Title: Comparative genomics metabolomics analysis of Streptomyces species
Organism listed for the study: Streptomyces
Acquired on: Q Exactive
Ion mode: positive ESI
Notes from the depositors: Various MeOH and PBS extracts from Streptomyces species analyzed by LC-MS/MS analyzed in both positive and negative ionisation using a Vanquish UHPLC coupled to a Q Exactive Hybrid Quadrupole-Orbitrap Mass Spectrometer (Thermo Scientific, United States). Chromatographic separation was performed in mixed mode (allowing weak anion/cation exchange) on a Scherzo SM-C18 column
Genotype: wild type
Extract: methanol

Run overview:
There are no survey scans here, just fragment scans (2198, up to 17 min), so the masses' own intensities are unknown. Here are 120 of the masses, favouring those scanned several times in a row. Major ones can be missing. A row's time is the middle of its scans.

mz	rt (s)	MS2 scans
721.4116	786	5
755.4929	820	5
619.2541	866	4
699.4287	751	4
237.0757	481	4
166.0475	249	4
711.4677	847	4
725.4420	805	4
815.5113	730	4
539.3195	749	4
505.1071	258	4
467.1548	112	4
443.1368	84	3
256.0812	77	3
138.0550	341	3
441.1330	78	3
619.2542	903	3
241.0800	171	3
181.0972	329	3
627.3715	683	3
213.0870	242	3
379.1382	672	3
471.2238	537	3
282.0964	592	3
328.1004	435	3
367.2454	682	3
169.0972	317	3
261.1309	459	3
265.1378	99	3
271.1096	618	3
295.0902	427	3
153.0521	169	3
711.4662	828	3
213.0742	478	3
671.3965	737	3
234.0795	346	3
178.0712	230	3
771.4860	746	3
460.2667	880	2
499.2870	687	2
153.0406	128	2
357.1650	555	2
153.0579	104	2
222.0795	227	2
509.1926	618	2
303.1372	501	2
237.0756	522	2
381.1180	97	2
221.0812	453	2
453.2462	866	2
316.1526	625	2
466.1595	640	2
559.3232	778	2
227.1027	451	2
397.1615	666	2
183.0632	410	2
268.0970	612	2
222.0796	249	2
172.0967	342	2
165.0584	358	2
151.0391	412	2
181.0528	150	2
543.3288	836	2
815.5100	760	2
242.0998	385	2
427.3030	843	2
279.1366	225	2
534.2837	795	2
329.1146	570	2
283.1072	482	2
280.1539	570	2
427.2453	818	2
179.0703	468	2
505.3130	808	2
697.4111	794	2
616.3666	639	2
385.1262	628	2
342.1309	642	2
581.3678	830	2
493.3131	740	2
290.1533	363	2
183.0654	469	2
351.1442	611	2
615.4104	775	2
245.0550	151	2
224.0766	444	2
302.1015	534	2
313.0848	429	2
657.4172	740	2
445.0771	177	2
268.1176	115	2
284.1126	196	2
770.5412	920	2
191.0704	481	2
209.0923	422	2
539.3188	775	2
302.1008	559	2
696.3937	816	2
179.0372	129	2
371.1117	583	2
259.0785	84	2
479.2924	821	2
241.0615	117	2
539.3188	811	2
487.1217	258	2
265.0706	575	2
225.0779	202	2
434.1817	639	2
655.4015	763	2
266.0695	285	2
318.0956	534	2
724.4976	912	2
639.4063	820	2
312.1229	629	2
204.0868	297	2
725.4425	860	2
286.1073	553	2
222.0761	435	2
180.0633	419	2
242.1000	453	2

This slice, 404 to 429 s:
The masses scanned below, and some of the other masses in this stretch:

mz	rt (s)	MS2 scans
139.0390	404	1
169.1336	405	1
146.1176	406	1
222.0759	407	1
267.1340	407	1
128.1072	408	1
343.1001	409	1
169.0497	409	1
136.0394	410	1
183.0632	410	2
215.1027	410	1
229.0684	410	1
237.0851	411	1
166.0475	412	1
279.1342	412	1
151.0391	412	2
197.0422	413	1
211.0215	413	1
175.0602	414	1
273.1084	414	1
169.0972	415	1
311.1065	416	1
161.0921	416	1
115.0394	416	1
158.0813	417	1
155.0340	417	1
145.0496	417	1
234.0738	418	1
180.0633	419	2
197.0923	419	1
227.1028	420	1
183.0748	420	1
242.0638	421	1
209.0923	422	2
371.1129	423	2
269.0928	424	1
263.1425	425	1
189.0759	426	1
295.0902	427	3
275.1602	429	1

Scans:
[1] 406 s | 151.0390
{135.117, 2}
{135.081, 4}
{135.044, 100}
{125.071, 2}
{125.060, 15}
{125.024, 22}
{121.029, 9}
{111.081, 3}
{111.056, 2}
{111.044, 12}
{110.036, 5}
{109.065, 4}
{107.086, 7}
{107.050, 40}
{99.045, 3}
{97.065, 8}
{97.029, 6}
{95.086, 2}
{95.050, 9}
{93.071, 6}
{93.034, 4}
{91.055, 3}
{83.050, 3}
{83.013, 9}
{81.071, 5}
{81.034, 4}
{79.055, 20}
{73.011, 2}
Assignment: Level 3: related to the [M+H-H2O]+ ion of 3,4-dihydroxyphenylglycol, OCC(O)c1ccc(O)c(O)c1, with -H2 (-2.0157 Da). Ion formula C8H7O3+. The formula is firmer than the structure.
Fragment ions: 79.055 C6H7+ loss of C2O3; 81.034 C5H5O+ loss of C3H2O2; 93.034 C6H5O+ loss of C2H2O2; 95.050 C6H7O+ loss of C2O2; 107.050 C7H7O+ loss of CO2; 121.029 C7H5O2+ loss of CH2O

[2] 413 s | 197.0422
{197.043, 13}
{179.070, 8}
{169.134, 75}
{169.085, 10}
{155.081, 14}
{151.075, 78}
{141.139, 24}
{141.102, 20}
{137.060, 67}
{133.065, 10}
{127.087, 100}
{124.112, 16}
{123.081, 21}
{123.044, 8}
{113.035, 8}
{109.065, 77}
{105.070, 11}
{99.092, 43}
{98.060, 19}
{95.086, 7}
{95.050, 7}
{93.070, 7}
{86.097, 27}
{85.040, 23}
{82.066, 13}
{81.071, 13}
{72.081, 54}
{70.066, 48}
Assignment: Small ions: 95.050 C6H7O+.

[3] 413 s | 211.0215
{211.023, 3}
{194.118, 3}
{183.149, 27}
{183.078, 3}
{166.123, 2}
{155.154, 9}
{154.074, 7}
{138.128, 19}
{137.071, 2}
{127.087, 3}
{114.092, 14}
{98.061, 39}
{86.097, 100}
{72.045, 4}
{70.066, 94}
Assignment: No annotation.

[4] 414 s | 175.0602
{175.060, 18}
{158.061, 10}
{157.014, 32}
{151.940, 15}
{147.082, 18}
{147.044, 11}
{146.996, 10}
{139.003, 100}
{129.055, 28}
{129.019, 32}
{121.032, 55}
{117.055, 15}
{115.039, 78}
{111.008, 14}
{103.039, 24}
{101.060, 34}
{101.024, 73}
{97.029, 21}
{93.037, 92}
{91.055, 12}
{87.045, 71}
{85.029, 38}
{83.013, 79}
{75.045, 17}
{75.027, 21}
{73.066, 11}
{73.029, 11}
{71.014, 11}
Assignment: The ion is C7H11O5+. (p = 1.00).
Fragment ions: 71.014 C3H3O2+ loss of C4H8O3; 73.029 C3H5O2+ loss of C4H6O3; 73.066 C4H9O+ loss of C3H2O4; 75.045 C3H7O2+ loss of C4H4O3; 83.013 C4H3O2+ loss of C3H8O3; 85.029 C4H5O2+ loss of C3H6O3; 87.045 C4H7O2+ loss of C3H4O3; 97.029 C5H5O2+ loss of C2H6O3; 101.024 C4H5O3+ loss of C3H6O2; 101.060 C5H9O2+ loss of C2H2O3; 103.039 C4H7O3+ loss of C3H4O2; 111.008 C5H3O3+; 115.039 C5H7O3+ loss of C2H4O2; 117.055 C5H9O3+ loss of C2H2O2; 129.019 C5H5O4+ loss of C2H6O; 129.055 C6H9O3+ loss of CH2O2; 175.060 C7H11O5+ (precursor)
Chance of each structure for C7H12O6 [M+H-H2O]+: 4,5,6-trihydroxy-3-methoxyoxane-2-carbaldehyde, COC1C(C=O)OC(O)C(O)C1O (7%); 2,3,5-trihydroxy-4-methoxyhexanedial, COC(C(O)C=O)C(O)C(O)C=O (5%); 3,4,5-trihydroxy-6-methoxyoxane-2-carbaldehyde, COC1OC(C=O)C(O)C(O)C1O (3%); something else (85%)

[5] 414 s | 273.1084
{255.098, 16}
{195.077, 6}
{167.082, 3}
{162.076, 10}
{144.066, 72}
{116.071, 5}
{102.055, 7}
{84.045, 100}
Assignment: The ion is C11H17N2O6+. (p = 1.00).
Fragment ions: 84.045 C4H6NO+ loss of C7H11NO5; 102.055 C4H8NO2+ loss of C7H9NO4; 116.071 C5H10NO2+ loss of C6H7NO4; 144.066 C6H10NO3+ loss of C5H7NO3; 162.076 C6H12NO4+ loss of C5H5NO2; 195.077 C9H11N2O3+ loss of C2H6O3; 255.098 C11H15N2O5+ loss of H2O

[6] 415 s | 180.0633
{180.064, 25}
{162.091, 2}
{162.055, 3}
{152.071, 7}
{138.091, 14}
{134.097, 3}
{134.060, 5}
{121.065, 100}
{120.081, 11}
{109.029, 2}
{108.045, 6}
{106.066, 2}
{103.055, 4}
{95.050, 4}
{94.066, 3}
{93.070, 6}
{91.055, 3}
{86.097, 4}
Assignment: Tentative composition C7H11NNaO3+. Another ion of the same compound would help confirm this. Much of the strong signal is not assigned to this ion.

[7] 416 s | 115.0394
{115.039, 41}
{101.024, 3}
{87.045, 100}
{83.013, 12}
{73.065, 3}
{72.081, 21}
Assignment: The ion is C5H7O3+. (p = 1.00).
Fragment ions: 83.013 C4H3O2+ loss of CH4O; 87.045 C4H7O2+ loss of CO; 115.039 C5H7O3+ (precursor)

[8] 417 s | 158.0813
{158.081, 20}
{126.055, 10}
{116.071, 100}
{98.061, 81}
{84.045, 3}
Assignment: The ion is C7H12NO3+. (p = 1.00).
Fragment ions: 98.061 C5H8NO+ loss of C2H4O2; 116.071 C5H10NO2+ loss of C2H2O; 126.055 C6H8NO2+ loss of CH4O; 158.081 C7H12NO3+ (precursor)
Chance of each structure for C7H11NO3 [M+H]+: N-acetylproline, CC(=O)N1CCCC1C(=O)O (8%); 1-acetylpyrrolidine-3-carboxylic acid, CC(=O)N1CCC(C(=O)O)C1 (5%); something else (87%)

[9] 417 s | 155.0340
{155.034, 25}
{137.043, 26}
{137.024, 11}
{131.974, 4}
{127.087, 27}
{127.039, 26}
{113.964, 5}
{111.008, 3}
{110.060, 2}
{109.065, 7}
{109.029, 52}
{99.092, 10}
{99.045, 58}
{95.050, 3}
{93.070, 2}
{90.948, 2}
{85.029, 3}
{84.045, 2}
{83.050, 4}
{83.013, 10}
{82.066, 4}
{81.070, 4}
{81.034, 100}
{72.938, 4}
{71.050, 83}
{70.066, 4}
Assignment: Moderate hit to patulin, O=C1C=C2C(=CCOC2O)O1; C7H6O4 as [M+H]+. The formula is firmer than the structure.
Fragment ions: 71.050 C4H7O+ loss of C3O3; 81.034 C5H5O+ loss of C2H2O3; 83.013 C4H3O2+ loss of C3H4O2; 83.050 C5H7O+ loss of C2O3; 85.029 C4H5O2+ loss of C3H2O2; 99.045 C5H7O2+ loss of C2O2; 109.029 C6H5O2+ loss of CH2O2; 111.008 C5H3O3+ loss of C2H4O; 127.039 C6H7O3+ loss of CO; 137.024 C7H5O3+ loss of H2O; 155.034 C7H7O4+ (precursor)

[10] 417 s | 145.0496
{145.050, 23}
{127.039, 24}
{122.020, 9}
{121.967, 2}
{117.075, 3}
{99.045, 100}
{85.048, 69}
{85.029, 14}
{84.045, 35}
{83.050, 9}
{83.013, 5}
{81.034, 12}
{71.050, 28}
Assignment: The ion is C6H9O4+. (p = 1.00).
Fragment ions: 71.050 C4H7O+ loss of C2H2O3; 81.034 C5H5O+ loss of CH2O2 + H2O; 83.013 C4H3O2+ loss of C2H6O2; 83.050 C5H7O+ loss of CH2O3; 85.029 C4H5O2+ loss of C2H4O2; 99.045 C5H7O2+ loss of CH2O2; 127.039 C6H7O3+ loss of H2O; 145.050 C6H9O4+ (precursor)

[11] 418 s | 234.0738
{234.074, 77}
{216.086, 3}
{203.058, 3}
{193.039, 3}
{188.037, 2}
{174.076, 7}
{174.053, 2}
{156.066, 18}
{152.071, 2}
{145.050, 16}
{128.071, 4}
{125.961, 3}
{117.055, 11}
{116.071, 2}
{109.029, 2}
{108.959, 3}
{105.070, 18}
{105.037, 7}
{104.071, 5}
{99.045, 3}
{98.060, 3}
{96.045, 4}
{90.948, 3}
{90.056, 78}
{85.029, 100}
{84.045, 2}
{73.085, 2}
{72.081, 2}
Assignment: Tentative composition C10H13NNaO4+. Another ion of the same compound would help confirm this. (p = 0.82).
Fragment ions: 85.029 C4H5O2+ loss of C6H8NNaO2; 90.056 C3H8NO2+ loss of C7H5NaO2; 104.071 C4H10NO2+ loss of C6H3NaO2; 105.070 C8H9+ loss of C2H4NNaO4; 117.055 C5H9O3+ loss of C5H4NNaO; 145.050 C6H9O4+ loss of C4H4NNa; 156.066 C7H10NO3+ loss of C3H3NaO; 174.076 C7H12NO4+ loss of C3HNa; 234.074 C10H13NNaO4+ (precursor)

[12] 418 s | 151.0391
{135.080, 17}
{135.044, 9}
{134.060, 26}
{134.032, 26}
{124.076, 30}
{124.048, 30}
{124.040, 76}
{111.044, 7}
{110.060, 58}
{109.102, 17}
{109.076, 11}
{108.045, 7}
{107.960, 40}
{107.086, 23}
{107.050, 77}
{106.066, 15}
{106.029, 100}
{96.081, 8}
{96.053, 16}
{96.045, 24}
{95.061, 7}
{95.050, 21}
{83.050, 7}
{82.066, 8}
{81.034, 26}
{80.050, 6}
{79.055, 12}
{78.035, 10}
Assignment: Tentative composition C8H7O3+. Much of the strong signal is not assigned to this ion.

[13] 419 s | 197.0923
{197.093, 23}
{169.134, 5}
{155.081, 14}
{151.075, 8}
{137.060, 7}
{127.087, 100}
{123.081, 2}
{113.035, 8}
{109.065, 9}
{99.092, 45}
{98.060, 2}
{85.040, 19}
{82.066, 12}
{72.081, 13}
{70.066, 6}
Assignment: The ion is C9H13N2O3+. (p = 1.00).
Fragment ions: 70.066 C4H8N+ loss of C5H5NO3; 72.081 C4H10N+ loss of C5H3NO3; 82.066 C5H8N+ loss of C4H5NO3; 85.040 C3H5N2O+ loss of C6H8O2; 99.092 C5H11N2+ loss of C4H2O3; 109.065 C7H9O+ loss of C2H4N2O2; 113.035 C4H5N2O2+ loss of C5H8O; 127.087 C6H11N2O+ loss of C3H2O2; 137.060 C8H9O2+ loss of CH4N2O; 155.081 C7H11N2O2+ loss of C2H2O; 197.093 C9H13N2O3+ (precursor)

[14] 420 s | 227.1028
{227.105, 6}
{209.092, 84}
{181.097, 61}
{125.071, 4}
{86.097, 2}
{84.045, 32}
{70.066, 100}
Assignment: The ion is C10H15N2O4+. (p = 1.00).
Fragment ions: 70.066 C4H8N+ loss of C6H7NO4; 84.045 C4H6NO+ loss of C6H9NO3; 125.071 C6H9N2O+ loss of C4H6O3; 181.097 C9H13N2O2+ loss of CH2O2; 209.092 C10H13N2O3+ loss of H2O; 227.105 C10H15N2O4+ (precursor)

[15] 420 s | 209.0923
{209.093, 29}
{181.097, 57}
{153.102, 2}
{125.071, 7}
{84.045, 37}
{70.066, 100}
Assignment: The ion is C10H13N2O3+. (p = 1.00).
Fragment ions: 70.066 C4H8N+ loss of C6H5NO3; 84.045 C4H6NO+ loss of C6H7NO2; 125.071 C6H9N2O+ loss of C4H4O2; 181.097 C9H13N2O2+ loss of CO; 209.093 C10H13N2O3+ (precursor)
Chance of each structure: 1,7-diazatricyclo[7.3.0.03,7]dodecane-2,6,8-trione, O=C1C2CCC(=O)N2C(=O)C2CCCN12 as [M+H]+ (21%); Cyclo(Pro-Glu), O=C(O)CCC1NC(=O)C2CCCN2C1=O as [M+H-H2O]+ (10%); PyroGlu-Pro, O=C1CCC(C(=O)N2CCCC2C(=O)O)N1 as [M+H-H2O]+ (6%); something else (63%)

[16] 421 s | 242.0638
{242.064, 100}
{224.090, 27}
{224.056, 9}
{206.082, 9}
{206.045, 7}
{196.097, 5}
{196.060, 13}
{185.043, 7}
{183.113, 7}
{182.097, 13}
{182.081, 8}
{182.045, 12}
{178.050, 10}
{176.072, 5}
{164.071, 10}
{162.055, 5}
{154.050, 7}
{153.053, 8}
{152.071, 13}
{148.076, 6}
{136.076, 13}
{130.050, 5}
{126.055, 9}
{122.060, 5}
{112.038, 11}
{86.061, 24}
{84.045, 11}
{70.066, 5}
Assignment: Small ions: 130.050 C5H8NO3+, 126.055 C6H8NO2+, 86.061 C4H8NO+, 84.045 C4H6NO+, 70.066 C4H8N+. Commonly read as 84.045 (glutamate or glutamine fragment), 70.066 (proline immonium), though other structures fit.

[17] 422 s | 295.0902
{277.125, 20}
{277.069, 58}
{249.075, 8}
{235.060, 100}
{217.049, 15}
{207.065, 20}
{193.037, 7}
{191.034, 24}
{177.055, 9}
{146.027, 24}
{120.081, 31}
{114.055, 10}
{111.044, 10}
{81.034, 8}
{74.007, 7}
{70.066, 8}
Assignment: Small ions: 114.055 C5H8NO2+, 111.044 C6H7O2+, 81.034 C5H5O+, 70.066 C4H8N+.

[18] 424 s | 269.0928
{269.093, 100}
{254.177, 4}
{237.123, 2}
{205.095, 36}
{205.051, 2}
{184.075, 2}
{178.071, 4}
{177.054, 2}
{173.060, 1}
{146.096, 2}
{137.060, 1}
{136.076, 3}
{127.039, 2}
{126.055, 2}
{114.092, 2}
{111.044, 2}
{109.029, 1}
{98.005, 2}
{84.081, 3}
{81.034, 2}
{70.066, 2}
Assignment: Ion C10H18N2NaO3S+, likely [M+Na]+ of C10H18N2O3S; structure open. (p = 0.85). Likely class: Carboxylic acids and derivatives. Another ion of the same compound would help confirm this.
Fragment ions: 70.066 C4H8N+ loss of C6H10NNaO3S; 81.034 C5H5O+ loss of C5H13N2NaO2S; 84.081 C5H10N+ loss of C5H8NNaO3S; 109.029 C6H5O2+; 111.044 C6H7O2+ loss of C4H11N2NaOS; 114.092 C6H12NO+ loss of C4H6NNaO2S; 126.055 C6H8NO2+ loss of C4H10NNaOS; 127.039 C6H7O3+ loss of C4H11N2NaS; 136.076 C8H10NO+; 146.096 C10H12N+; 205.095 C9H14N2NaO2+ loss of CH4OS; 237.123 C10H18N2NaO3+ loss of S; 269.093 C10H18N2NaO3S+ (precursor)

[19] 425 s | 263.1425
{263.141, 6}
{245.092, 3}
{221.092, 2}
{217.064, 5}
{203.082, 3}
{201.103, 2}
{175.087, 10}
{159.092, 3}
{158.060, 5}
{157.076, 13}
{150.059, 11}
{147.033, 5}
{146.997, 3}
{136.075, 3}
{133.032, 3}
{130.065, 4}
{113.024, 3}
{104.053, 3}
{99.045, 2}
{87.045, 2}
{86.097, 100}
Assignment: Ion C11H23N2O3S+, likely [M+H]+ of C11H22N2O3S; structure open. (p = 0.98).
Fragment ions: 86.097 C5H12N+ loss of C6H11NO3S; 130.065 C9H8N+; 150.059 C5H12NO2S+ loss of C6H11NO; 263.141 C11H23N2O3S+ (precursor)

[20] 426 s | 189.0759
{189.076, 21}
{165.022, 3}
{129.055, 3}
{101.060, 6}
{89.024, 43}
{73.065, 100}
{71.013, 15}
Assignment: The ion is C8H13O5+. (p = 0.99).
Fragment ions: 71.013 C3H3O2+ loss of C5H10O3; 73.065 C4H9O+ loss of C4H4O4; 89.024 C3H5O3+ loss of C5H8O2; 101.060 C5H9O2+ loss of C3H4O3; 189.076 C8H13O5+ (precursor)

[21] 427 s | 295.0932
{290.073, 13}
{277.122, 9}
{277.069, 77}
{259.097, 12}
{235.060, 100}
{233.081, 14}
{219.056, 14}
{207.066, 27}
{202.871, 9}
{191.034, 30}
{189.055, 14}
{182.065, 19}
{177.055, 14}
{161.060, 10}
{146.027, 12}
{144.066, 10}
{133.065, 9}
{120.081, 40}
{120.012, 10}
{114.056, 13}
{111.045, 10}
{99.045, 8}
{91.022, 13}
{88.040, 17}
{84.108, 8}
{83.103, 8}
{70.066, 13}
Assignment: Small ions: 144.066 C6H10NO3+, 120.081 C8H10N+, 114.056 C5H8NO2+, 111.045 C6H7O2+, 99.045 C5H7O2+, 88.040 C3H6NO2+, 70.066 C4H8N+. Commonly read as 120.081 (phenylalanine immonium), though other structures fit.

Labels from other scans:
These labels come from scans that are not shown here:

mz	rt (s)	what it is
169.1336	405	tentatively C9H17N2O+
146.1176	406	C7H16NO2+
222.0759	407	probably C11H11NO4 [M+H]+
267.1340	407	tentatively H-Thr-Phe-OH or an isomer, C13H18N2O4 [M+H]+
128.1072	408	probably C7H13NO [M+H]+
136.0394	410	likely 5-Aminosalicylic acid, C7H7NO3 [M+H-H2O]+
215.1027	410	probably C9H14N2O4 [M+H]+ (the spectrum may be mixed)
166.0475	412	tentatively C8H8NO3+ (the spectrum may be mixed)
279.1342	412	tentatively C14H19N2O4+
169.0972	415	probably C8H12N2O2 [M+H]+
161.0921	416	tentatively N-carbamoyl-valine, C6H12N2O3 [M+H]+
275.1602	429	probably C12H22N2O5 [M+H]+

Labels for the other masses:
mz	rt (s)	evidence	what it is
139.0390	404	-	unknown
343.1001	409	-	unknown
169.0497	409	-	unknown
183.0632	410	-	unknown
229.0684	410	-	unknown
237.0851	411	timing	probably [M+Na]+ of the molecule that gives 215.1027 (C9H14N2O4)
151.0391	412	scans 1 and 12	C8H7O3+
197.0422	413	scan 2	unknown
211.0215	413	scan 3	unknown
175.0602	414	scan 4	C7H11O5+
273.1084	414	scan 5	C11H17N2O6+
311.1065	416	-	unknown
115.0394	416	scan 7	C5H7O3+
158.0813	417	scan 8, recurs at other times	C7H12NO3+ (perhaps background, or a peak's tail)
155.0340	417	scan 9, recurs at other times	tentatively patulin or an isomer, C7H6O4 [M+H]+ (perhaps background, or a peak's tail)
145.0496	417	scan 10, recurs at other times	C6H9O4+ (perhaps background, or a peak's tail)
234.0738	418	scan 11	tentatively C10H13NNaO4+
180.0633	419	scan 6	tentatively C7H11NNaO3+ (the spectrum may be mixed)
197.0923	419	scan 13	C9H13N2O3+
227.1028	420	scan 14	C10H15N2O4+
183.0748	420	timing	probably [M+Na]+ of the molecule that gives 161.0921 (tentatively N-carbamoyl-valine)
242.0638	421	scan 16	unknown
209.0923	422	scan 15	C10H13N2O3+
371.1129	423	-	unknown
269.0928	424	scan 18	probably C10H18N2O3S [M+Na]+
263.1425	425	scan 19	probably C11H22N2O3S [M+H]+
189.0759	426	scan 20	C8H13O5+
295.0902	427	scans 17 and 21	unknown

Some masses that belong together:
- At 410 s, 2 masses probably come from one molecule, C9H14N2O4: 215.1027 [M+H]+ and 237.0851 [M+Na]+.
- At 416 s, 2 masses probably come from one molecule, tentatively N-carbamoyl-valine (C6H12N2O3): 161.0921 [M+H]+ and 183.0748 [M+Na]+.